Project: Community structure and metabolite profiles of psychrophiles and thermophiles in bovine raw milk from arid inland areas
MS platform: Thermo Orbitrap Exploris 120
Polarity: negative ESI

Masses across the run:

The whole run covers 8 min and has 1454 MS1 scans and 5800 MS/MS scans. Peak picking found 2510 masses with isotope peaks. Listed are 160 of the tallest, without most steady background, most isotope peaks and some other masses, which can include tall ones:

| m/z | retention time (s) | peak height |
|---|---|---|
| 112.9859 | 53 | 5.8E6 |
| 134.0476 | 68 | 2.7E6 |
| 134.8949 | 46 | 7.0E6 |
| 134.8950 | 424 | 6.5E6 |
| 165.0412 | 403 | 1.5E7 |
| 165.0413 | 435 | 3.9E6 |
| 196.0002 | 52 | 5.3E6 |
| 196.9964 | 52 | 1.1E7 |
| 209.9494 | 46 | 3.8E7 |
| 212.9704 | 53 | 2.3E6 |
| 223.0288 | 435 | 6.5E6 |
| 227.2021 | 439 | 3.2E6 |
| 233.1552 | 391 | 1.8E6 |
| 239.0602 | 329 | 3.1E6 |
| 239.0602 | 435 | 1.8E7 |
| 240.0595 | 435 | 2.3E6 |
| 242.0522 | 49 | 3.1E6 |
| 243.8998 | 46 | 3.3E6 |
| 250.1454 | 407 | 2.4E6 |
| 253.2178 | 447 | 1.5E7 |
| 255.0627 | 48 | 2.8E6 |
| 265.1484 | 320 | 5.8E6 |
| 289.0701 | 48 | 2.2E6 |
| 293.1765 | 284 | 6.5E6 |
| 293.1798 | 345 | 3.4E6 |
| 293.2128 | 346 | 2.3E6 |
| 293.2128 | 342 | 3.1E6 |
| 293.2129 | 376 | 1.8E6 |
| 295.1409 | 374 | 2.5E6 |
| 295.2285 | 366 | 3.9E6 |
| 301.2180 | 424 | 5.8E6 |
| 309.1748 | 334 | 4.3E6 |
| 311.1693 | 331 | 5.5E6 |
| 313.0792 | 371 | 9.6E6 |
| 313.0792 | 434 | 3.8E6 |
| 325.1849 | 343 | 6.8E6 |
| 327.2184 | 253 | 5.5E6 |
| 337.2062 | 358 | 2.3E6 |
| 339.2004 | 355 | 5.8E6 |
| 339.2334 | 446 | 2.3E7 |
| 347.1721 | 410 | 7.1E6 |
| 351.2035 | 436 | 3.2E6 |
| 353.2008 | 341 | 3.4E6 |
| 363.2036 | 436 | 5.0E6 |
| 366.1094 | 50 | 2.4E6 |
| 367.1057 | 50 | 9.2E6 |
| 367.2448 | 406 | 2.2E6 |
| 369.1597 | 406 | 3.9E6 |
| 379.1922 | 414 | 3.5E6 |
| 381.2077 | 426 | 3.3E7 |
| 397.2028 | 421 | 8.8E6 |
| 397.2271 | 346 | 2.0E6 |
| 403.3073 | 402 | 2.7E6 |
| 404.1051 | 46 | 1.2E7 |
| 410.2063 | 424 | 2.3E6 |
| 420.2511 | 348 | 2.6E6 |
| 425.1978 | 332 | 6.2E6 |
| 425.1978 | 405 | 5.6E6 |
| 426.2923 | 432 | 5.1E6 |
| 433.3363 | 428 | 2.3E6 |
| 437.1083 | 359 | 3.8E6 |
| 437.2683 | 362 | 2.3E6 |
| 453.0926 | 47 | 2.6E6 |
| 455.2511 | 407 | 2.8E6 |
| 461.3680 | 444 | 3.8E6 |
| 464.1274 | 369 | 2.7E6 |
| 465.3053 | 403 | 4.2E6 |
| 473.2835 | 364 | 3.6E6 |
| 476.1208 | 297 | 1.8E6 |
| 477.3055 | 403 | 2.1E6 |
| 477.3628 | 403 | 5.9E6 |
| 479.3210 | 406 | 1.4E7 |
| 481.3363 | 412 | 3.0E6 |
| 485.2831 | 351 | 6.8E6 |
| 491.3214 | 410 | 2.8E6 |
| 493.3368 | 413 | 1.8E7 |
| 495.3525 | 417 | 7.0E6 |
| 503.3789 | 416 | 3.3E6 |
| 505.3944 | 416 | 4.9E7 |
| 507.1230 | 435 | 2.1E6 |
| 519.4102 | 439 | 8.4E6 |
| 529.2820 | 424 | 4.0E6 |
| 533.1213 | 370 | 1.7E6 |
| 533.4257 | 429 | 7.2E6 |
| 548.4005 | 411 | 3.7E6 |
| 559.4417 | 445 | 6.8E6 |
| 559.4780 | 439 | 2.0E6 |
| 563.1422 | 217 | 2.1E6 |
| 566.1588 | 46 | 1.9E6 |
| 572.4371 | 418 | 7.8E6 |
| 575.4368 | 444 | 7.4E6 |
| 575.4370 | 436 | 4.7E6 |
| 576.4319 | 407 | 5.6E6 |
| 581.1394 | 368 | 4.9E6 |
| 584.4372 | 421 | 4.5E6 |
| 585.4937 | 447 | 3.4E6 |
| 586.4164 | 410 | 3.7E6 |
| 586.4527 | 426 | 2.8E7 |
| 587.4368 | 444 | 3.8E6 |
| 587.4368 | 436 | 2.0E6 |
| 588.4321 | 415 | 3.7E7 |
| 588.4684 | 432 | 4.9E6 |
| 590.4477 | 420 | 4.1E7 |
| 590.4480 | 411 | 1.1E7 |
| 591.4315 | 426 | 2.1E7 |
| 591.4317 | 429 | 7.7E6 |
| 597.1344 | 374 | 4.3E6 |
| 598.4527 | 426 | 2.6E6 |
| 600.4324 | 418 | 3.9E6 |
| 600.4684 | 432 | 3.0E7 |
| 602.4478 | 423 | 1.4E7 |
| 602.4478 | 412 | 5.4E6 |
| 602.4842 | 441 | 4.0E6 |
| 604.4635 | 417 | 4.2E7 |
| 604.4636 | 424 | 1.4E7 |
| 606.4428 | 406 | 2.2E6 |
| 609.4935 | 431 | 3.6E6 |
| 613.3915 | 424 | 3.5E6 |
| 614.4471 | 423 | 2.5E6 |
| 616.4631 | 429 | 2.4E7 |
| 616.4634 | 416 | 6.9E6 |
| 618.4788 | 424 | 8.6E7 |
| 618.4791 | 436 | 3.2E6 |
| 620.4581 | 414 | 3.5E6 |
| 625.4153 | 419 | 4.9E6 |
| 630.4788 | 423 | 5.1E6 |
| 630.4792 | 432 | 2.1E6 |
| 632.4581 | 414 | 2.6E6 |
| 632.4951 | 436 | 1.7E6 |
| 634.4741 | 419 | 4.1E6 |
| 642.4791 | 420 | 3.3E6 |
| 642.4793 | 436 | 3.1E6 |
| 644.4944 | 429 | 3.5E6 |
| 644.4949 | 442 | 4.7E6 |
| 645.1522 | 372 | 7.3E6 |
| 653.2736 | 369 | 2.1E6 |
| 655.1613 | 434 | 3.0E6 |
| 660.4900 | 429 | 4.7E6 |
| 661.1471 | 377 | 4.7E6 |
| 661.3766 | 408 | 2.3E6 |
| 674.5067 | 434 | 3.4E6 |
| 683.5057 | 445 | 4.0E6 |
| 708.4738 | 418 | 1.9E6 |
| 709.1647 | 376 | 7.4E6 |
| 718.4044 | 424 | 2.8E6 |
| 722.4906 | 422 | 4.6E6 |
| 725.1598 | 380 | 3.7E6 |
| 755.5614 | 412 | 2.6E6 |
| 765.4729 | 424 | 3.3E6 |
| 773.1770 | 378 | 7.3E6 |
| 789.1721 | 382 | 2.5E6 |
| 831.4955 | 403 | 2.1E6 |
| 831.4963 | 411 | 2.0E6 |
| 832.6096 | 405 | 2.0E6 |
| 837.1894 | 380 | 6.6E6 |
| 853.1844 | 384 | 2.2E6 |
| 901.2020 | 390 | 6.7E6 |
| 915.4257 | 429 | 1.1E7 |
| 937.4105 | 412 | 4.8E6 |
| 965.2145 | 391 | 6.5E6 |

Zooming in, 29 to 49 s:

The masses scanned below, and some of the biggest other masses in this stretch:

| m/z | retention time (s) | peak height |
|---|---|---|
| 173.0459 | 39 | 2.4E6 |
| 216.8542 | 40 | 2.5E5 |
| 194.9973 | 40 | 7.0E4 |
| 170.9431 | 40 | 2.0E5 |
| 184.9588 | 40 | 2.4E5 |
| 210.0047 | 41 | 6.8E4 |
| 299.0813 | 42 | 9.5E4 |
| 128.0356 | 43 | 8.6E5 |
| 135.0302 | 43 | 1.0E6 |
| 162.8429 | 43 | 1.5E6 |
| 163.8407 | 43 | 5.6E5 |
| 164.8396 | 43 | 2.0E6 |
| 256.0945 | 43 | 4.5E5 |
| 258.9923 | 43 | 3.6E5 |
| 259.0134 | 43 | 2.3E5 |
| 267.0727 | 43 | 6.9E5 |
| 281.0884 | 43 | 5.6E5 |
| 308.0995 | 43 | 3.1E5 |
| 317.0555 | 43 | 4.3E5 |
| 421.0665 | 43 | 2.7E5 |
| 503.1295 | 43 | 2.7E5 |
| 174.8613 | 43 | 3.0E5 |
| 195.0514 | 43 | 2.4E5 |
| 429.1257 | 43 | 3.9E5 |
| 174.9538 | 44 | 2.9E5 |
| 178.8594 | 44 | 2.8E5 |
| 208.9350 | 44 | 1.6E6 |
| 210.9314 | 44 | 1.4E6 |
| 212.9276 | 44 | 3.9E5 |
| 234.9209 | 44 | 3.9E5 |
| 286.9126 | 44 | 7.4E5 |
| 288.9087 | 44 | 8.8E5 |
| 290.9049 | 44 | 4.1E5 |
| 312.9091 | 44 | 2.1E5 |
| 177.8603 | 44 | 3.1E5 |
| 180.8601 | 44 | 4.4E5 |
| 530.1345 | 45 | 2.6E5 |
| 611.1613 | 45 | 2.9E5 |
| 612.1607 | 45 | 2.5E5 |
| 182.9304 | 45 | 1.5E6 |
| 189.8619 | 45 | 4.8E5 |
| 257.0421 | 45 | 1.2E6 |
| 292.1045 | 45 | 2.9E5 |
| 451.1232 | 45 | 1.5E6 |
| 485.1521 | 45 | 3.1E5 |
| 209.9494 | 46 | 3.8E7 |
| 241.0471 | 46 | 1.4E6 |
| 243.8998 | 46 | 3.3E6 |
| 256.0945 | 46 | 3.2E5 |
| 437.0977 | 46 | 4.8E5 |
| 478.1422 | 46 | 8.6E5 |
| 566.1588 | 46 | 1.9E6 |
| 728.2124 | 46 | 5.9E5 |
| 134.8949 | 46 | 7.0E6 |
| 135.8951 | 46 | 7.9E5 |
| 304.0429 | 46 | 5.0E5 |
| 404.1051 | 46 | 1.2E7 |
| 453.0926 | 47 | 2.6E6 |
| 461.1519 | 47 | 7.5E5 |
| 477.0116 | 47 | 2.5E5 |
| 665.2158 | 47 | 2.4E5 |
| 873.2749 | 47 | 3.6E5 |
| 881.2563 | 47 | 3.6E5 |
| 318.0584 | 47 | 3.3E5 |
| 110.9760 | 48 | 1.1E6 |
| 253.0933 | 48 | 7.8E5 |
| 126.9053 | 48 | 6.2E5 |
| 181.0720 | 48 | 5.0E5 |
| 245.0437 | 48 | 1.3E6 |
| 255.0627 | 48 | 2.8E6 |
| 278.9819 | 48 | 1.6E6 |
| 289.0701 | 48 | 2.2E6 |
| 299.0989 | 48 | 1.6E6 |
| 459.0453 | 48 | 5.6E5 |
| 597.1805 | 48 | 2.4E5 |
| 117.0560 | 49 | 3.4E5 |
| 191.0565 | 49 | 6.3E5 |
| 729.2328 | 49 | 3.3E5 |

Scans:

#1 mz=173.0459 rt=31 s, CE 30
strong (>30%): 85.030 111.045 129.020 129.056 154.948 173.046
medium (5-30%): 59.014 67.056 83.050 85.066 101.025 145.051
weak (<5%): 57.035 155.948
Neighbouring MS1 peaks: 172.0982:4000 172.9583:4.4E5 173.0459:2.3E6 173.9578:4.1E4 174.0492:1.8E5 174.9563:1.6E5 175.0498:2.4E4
Composition C7H9O5-; not identified further.
Fragment ions: 173.046 precursor | 145.051 C6H9O4- loss of CO | 129.056 C6H9O3- loss of CO2 | 129.020 C5H5O4- loss of C2H4O | 111.045 C6H7O2- loss of CH2O3 | 101.025 C4H5O3- loss of C3H4O2 | 85.066 C5H9O- loss of C2O4 | 85.030 C4H5O2- loss of C3H4O3 | 83.050 C5H7O- loss of C2H2O4 | 67.056 C5H7- loss of C2H2O5 | 59.014 C2H3O2- loss of C5H6O3

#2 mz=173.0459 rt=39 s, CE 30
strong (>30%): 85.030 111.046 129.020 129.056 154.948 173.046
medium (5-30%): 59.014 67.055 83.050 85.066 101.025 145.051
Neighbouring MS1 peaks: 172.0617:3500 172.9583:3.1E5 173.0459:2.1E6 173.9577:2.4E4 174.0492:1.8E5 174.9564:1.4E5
C7H9O5-; most likely C7H10O5 as [M-H]-. No structure assigned.
Fragment ions: 173.046 precursor | 145.051 C6H9O4- loss of CO | 129.056 C6H9O3- loss of CO2 | 129.020 C5H5O4- loss of C2H4O | 111.046 C6H7O2- loss of CH2O3 | 101.025 C4H5O3- loss of C3H4O2 | 85.066 C5H9O- loss of C2O4 | 85.030 C4H5O2- loss of C3H4O3 | 83.050 C5H7O- loss of C2H2O4 | 67.055 C5H7- loss of C2H2O5 | 59.014 C2H3O2- loss of C5H6O3
Possible structures for C7H10O5 [M-H]- (probability): 2-Oxoheptanedioic acid, O=C(O)CCCCC(=O)C(=O)O 30% | C=C(C(=O)O)C(O)CCC(=O)O (in silico) 5% | 2-(2-oxoethyl)pentanedioic acid, O=CCC(CCC(=O)O)C(=O)O 4% | O=C(O)CCC1OC(=O)CC1O (in silico) 3% | none of these 58%

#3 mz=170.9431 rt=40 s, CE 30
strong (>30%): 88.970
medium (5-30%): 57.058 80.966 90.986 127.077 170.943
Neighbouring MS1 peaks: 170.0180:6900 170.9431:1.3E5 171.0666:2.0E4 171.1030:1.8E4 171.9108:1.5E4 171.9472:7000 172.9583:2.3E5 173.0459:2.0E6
C2H3O5S2-; most likely C2H4O5S2 as [M-H]-. No structure assigned.
Fragment ions: 170.943 precursor | 90.986 C2H3O2S- loss of SO3 | 88.970 C2HO2S- loss of H2O3S | 80.966 HO3S- loss of C2H2O2S
Possible structures for C2H4O5S2 [M-H]- (probability): 2-sulfosulfanylacetic acid, O=C(O)CSS(=O)(=O)O 14% | O=C(S)C(O)S(=O)(=O)O (in silico) 13% | 2-sulfanyl-2-sulfoacetic acid, O=C(O)C(S)S(=O)(=O)O 7% | none of these 66%

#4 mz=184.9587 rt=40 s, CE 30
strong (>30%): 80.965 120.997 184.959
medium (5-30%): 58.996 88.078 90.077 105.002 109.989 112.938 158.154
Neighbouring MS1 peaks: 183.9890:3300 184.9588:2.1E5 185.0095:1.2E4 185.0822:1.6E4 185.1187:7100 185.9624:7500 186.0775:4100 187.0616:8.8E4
[M-H]- of C3H6O5S2; best candidate, uncertain: 2-sulfosulfanylpropanoic acid, CC(SS(=O)(=O)O)C(=O)O. Class: Carboxylic acids and derivatives.
Fragment ions: 184.959 precursor | 120.997 C3H5O3S- loss of O2S | 112.938 HO3S2- loss of C3H4O2 | 105.002 C3H5O2S- loss of SO3 | 80.965 HO3S- loss of C3H4O2S | 58.996 C2H3S- loss of CH2O5S
Possible structures for C3H6O5S2 [M-H]- (probability): 2-sulfosulfanylpropanoic acid, CC(SS(=O)(=O)O)C(=O)O 55% | none of these 45%

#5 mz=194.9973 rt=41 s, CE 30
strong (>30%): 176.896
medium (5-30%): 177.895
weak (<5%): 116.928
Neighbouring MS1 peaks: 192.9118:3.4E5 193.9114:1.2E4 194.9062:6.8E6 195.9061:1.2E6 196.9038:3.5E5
Composition C5H7O6S-; not identified further. A better scan would help confirm this. The spectrum may be mixed.

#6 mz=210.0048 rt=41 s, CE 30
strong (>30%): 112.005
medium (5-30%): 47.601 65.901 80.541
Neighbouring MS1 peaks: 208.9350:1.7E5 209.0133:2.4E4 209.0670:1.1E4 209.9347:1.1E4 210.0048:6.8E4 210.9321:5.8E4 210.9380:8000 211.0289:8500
C8H4NO6-; most likely C8H5NO6 as [M-H]-. No structure assigned. A better scan would help confirm this.
Fragment ions: 112.005 C4H2NO3- loss of C4H2O3
Possible structures for C8H5NO6 [M-H]- (probability): O=C1C=CC(=O)ON2OC=CC(O1)C2=O 5% | 1,7,12-trioxa-5-azaspiro[5.6]dodeca-2,9-diene-4,8,11-trione, O=C1C=COC2(N1)OC(=O)C=CC(=O)O2 4% | 2,7-dioxa-1-azabicyclo[6.2.1]undec-4-ene-3,6,9,11-tetrone, O=C1C=CC(=O)ON2CC(=O)C(O1)C2=O 3% | none of these 88%

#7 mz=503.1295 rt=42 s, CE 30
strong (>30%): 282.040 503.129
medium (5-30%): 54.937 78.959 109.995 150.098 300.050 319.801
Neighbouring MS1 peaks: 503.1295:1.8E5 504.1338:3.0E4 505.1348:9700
Tentative composition C16H28N2O14P-. Class: Organooxygen compounds.
Fragment ions: 503.129 precursor | 300.050 C8H15NO9P- | 282.040 C8H13NO8P- | 78.959 O3P-
Possible structures for C16H29N2O14P [M-H]- (probability): alpha-ManpAc-(1-P-6)-ManpAc, CC(=O)NC1C(O)OC(COP(=O)(O)OC2OC(CO)C(O)C(O)C2NC(C)=O)C(O)C1O 8% | diacetylchitobiose-6'-phosphate, CC(=O)NC1C(O)OC(CO)C(OC2OC(COP(=O)(O)O)C(O)C(O)C2NC(C)=O)C1O 7% | CC(=O)NC1C(O)OC(COC2OC(CO)C(OP(=O)(O)O)C(O)C2NC(C)=O)C(O)C1O 7% | none of these 78%

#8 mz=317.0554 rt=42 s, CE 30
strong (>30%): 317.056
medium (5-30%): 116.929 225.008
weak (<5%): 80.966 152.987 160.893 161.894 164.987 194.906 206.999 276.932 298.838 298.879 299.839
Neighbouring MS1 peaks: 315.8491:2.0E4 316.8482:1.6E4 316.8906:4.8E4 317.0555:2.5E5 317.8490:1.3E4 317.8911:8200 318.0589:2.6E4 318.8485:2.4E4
Tentative composition C9H17O10S-.

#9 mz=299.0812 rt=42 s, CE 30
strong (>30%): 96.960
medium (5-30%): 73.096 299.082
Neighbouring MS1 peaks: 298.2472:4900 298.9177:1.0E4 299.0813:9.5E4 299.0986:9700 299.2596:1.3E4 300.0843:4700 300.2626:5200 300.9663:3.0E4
Tentative composition C10H19O8S-. A better scan would help confirm this.
Fragment ions: 299.082 precursor | 96.960 HO4S-

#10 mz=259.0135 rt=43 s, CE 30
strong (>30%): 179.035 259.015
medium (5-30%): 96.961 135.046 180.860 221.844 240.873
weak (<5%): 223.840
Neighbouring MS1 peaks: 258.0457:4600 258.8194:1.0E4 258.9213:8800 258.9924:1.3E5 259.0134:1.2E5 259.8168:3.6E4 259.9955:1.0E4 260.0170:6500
Composition C6H11O9S-; not identified further. A better scan would help confirm this. Some main peaks are unassigned, so the spectrum may be mixed. The spectrum may be mixed.

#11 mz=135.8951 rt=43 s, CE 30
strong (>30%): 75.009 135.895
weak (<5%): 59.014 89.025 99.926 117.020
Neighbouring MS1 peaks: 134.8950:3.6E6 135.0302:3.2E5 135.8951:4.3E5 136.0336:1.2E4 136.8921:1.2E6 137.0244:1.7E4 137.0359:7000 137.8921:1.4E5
Unknown.

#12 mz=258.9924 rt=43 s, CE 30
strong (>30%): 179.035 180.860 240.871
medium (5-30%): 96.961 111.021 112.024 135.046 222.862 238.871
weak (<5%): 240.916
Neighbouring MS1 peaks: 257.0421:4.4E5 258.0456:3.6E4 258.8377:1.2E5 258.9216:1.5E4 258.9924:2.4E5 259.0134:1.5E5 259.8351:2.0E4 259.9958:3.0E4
C9H7O7S-; most likely C9H8O7S as [M-H]-. No structure assigned. The spectrum may be mixed.
Fragment ions: 179.035 C9H7O4- loss of SO3 | 135.046 C8H7O2- loss of CO5S | 96.961 HO4S- loss of C9H6O3
Possible structures for C9H8O7S [M-H]- (probability): Caffeic acid 4-O-sulfate, O=C(O)C=Cc1ccc(OS(=O)(=O)O)c(O)c1 13% | sulfo (E)-3-(3,5-dihydroxyphenyl)prop-2-enoate, O=C(C=Cc1cc(O)cc(O)c1)OS(=O)(=O)O 9% | caffeic acid 3-sulfate, O=C(O)C=Cc1ccc(O)c(OS(=O)(=O)O)c1 8% | 3-(3-hydroxy-5-sulfooxyphenyl)prop-2-enoic acid, O=C(O)C=Cc1cc(O)cc(OS(=O)(=O)O)c1 7% | none of these 63%

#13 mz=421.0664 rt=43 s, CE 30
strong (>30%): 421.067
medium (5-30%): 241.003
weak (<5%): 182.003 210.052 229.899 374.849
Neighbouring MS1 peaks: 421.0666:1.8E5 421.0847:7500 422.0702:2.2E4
Tentative composition C12H21O14S-.

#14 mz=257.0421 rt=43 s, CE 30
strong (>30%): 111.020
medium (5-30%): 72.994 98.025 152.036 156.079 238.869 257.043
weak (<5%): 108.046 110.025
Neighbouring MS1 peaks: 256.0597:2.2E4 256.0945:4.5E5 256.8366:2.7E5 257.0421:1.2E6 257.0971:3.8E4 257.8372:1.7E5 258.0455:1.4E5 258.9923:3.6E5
[M-H]- of C9H10N2O7; best candidate, uncertain: O=C(O)C1OC(n2ccc(=O)[nH]c2=O)C(O)C1O. Class: Diazines.
Fragment ions: 257.043 precursor | 152.036 C7H6NO3- loss of C2H3NO4 | 111.020 C4H3N2O2- loss of C5H6O5 | 110.025 C5H4NO2- loss of C4H5NO5 | 98.025 C4H4NO2- loss of C5H5NO5 | 72.994 C2HO3- loss of C7H8N2O4
Possible structures for C9H10N2O7 [M-H]- (probability): O=C(O)C1OC(n2ccc(=O)[nH]c2=O)C(O)C1O 50% | none of these 50%

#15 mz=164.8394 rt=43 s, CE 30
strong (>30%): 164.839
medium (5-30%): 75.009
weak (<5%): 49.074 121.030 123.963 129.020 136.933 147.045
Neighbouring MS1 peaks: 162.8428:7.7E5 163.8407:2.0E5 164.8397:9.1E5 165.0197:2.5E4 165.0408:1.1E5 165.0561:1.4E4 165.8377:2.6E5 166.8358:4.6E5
Not annotated.

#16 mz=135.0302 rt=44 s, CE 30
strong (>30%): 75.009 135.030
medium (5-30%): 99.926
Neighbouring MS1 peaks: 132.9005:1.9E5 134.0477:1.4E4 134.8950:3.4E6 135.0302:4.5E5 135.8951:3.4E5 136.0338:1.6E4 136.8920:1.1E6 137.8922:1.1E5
Composition C4H7O5-; not identified further.
Fragment ions: 135.030 precursor | 75.009 C2H3O3- loss of C2H4O2

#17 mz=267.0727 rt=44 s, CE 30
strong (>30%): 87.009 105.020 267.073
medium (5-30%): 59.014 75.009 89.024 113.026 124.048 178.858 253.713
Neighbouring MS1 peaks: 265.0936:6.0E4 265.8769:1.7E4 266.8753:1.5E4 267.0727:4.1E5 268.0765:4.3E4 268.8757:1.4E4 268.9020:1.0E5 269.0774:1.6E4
C9H15O9-; most likely C9H16O9 as [M-H]-. No structure assigned.
Fragment ions: 267.073 precursor | 105.020 C3H5O4- loss of C6H10O5 | 89.024 C3H5O3- loss of C6H10O6 | 87.009 C3H3O3- loss of C6H12O6 | 75.009 C2H3O3- loss of C7H12O6 | 59.014 C2H3O2-
Possible structures for C9H16O9 [M-H]- (probability): 2-(beta-mannosyl)-glyceric acid, O=C(O)C(CO)OC1OC(CO)C(O)C(O)C1O 20% | deamino-beta-neuraminic acid, O=C(O)C1(O)CC(O)C(O)C(C(O)C(O)CO)O1 14% | beta-mannosylglycerate, O=C(OC1OC(CO)C(O)C(O)C1O)C(O)CO 14% | O=C(OC1C(O)OC(CO)C(O)C1O)C(O)CO 8% | none of these 44%

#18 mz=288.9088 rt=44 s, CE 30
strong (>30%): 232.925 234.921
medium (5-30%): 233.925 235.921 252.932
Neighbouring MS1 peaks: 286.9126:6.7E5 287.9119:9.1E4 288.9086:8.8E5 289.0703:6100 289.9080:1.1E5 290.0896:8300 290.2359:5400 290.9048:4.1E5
Likely inorganic or metal-containing ion.

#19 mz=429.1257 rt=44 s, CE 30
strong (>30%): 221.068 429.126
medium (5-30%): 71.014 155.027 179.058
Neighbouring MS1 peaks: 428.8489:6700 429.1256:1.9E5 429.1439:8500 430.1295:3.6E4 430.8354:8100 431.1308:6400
Composition C15H25O14-; not identified further.
Fragment ions: 429.126 precursor | 221.068 C8H13O7- | 71.014 C3H3O2-

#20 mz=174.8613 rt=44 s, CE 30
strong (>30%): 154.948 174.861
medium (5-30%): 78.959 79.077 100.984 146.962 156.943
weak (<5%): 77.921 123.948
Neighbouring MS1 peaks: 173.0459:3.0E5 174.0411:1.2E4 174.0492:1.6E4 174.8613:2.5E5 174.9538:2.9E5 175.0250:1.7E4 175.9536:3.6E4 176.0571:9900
Likely inorganic or metal-containing ion. The spectrum may be mixed.

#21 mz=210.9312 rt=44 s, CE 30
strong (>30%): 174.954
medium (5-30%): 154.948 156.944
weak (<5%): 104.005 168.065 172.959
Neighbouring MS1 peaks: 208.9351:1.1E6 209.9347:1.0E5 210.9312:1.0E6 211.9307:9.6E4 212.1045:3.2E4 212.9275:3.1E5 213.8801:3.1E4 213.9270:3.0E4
Likely inorganic or metal-containing ion.

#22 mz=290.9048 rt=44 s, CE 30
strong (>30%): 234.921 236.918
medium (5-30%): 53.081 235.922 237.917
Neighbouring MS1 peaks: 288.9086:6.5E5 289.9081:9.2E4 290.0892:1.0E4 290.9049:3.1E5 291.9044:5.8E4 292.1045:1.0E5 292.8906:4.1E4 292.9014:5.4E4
Likely inorganic or metal-containing ion.

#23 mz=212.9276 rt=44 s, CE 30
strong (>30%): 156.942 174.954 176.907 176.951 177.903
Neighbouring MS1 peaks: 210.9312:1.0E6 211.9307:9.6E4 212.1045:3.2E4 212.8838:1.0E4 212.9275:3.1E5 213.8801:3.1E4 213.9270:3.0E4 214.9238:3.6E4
Likely inorganic or metal-containing ion.

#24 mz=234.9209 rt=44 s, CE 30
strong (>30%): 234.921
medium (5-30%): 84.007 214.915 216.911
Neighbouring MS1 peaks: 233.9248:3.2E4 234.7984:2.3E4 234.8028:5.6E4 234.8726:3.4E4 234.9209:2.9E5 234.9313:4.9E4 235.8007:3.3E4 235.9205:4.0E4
Likely inorganic or metal-containing ion. A better scan would help confirm this.

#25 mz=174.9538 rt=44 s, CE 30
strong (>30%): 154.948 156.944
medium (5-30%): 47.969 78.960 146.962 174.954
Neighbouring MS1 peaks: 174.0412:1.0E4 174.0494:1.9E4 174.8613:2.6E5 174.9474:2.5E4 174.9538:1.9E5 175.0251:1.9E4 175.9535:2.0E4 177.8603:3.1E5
Mass differences fit H2O to 156.944, HF to 154.948. The spectrum may be mixed.

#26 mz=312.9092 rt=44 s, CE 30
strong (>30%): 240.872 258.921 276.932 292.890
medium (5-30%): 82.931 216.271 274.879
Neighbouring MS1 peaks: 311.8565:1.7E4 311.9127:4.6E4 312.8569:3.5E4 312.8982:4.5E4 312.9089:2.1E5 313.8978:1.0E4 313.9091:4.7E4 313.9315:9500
Likely inorganic or metal-containing ion.

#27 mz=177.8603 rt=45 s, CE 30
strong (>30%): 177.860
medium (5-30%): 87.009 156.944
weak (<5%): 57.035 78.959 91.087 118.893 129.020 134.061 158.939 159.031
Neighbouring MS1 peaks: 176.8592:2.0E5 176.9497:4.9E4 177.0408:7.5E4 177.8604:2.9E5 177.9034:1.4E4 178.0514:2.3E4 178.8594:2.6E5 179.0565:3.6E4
No confident match or formula.

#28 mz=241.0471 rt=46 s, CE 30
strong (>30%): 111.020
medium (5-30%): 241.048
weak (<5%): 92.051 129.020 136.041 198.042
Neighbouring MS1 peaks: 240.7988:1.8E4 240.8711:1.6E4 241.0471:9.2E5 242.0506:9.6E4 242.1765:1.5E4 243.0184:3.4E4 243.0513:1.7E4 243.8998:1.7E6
Composition C9H9N2O6-; not identified further. Class: Diazines.
Fragment ions: 241.048 precursor | 129.020 C5H5O4- loss of C4H4N2O2 | 111.020 C4H3N2O2- loss of C5H6O4

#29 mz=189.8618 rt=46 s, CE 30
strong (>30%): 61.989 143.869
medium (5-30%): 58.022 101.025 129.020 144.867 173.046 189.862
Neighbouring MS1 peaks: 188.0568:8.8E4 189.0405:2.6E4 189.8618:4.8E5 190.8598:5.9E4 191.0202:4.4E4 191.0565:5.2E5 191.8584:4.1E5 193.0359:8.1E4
Likely inorganic or metal-containing ion.

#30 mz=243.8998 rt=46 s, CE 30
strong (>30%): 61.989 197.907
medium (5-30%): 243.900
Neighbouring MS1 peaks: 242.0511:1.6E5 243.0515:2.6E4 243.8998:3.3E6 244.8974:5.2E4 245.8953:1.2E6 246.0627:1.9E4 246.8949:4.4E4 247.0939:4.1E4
Likely inorganic or metal-containing ion. A better scan would help confirm this.

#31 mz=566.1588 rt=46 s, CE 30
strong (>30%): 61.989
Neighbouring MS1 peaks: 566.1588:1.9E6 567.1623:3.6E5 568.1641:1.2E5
Level 4: C18H32NO19-.

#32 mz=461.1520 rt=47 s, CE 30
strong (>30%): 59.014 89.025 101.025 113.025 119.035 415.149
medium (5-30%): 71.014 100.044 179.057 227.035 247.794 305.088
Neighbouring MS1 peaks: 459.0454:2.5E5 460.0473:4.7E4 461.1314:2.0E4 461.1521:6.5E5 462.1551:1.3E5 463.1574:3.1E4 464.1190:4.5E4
Composition C16H29O15-; not identified further. Class: Glycerolipids.
Fragment ions: 179.057 C6H11O6- | 119.035 C4H7O4- | 113.025 C5H5O3- | 101.025 C4H5O3- | 89.025 C3H5O3- | 71.014 C3H3O2- | 59.014 C2H3O2-

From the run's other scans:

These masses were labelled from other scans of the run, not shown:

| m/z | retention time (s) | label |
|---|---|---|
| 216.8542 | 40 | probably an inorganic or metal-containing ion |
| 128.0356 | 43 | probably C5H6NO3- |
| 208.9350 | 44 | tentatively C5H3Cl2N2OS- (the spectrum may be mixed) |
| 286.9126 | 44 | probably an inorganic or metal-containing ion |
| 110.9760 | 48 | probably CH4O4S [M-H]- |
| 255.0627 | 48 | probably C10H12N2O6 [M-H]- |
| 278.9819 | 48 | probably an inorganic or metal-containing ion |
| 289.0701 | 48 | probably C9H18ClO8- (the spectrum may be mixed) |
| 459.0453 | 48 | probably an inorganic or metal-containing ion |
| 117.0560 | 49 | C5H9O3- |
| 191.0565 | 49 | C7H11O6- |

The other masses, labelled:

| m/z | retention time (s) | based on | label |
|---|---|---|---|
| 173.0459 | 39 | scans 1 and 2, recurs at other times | probably C7H10O5 [M-H]- (perhaps background, or a peak's tail) |
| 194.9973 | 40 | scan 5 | probably C5H7O6S- (the spectrum may be mixed) |
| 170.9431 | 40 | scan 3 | probably C2H4O5S2 [M-H]- |
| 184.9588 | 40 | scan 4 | tentatively 2-sulfosulfanylpropanoic acid, C3H6O5S2 [M-H]- |
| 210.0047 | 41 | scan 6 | probably C8H5NO6 [M-H]- |
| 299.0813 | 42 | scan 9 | tentatively C10H19O8S- |
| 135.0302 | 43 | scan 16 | C4H7O5- |
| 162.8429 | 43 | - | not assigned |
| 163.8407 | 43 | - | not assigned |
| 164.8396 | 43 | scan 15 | not assigned |
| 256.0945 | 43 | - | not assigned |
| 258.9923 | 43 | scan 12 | probably C9H8O7S [M-H]- (the spectrum may be mixed) |
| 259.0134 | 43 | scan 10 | probably C6H11O9S- (the spectrum may be mixed) |
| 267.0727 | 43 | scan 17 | probably C9H16O9 [M-H]- |
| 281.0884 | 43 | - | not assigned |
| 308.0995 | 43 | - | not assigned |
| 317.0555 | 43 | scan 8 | tentatively C9H17O10S- |
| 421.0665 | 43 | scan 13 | tentatively C12H21O14S- |
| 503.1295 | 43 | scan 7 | tentatively C16H28N2O14P- |
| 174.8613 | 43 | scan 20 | probably an inorganic or metal-containing ion |
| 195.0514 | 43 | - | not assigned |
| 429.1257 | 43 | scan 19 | C15H25O14- |
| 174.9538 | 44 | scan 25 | not assigned |
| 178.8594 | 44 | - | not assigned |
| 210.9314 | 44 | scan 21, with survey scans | probably an isotope peak of 208.9350 |
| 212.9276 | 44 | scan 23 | probably an inorganic or metal-containing ion |
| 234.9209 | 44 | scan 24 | probably an inorganic or metal-containing ion |
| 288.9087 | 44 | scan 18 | probably an inorganic or metal-containing ion |
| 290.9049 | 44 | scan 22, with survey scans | probably an isotope peak of 288.9087 |
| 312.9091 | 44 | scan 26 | probably an inorganic or metal-containing ion |
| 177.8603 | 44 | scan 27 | not assigned |
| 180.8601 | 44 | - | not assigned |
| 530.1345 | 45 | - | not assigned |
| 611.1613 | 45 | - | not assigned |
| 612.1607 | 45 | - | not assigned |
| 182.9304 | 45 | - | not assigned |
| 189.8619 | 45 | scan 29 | probably an inorganic or metal-containing ion |
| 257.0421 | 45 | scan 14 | tentatively O=C(O)C1OC(n2ccc(=O)[nH]c2=O)C(O)C1O, C9H10N2O7 [M-H]- |
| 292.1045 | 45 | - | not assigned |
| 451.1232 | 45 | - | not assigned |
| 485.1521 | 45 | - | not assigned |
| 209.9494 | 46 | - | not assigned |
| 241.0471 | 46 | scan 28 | C9H9N2O6- |
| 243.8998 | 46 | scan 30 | probably an inorganic or metal-containing ion |
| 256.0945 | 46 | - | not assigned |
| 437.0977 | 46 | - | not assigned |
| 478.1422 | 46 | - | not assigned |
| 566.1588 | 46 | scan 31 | C18H32NO19- |
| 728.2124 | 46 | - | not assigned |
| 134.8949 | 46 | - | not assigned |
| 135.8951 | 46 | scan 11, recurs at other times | not assigned (perhaps background, or a peak's tail) |
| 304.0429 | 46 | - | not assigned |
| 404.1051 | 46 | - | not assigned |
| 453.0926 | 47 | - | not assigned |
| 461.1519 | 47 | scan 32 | C16H29O15- |
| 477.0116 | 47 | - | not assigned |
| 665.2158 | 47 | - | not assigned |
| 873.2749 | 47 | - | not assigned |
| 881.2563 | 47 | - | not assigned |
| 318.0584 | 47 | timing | probably [M+NO3]- of the molecule that gives 255.0627 (C10H12N2O6) |
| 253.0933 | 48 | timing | probably [M-H]- of the molecule that gives 289.0701 (C9H18O8) |
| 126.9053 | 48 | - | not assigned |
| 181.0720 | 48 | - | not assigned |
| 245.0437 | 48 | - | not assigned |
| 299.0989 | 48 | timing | probably [M+HCOO]- of the molecule that gives 289.0701 (C9H18O8) |
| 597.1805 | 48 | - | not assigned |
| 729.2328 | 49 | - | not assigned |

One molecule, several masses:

- At 48 s, 2 masses probably come from one molecule, C10H12N2O6: 255.0627 [M-H]- and 318.0584 [M+NO3]-.
- At 48 s, 3 masses probably come from one molecule, C9H18O8: 289.0701 [M+Cl]-, 253.0933 [M-H]- and 299.0989 [M+HCOO]-.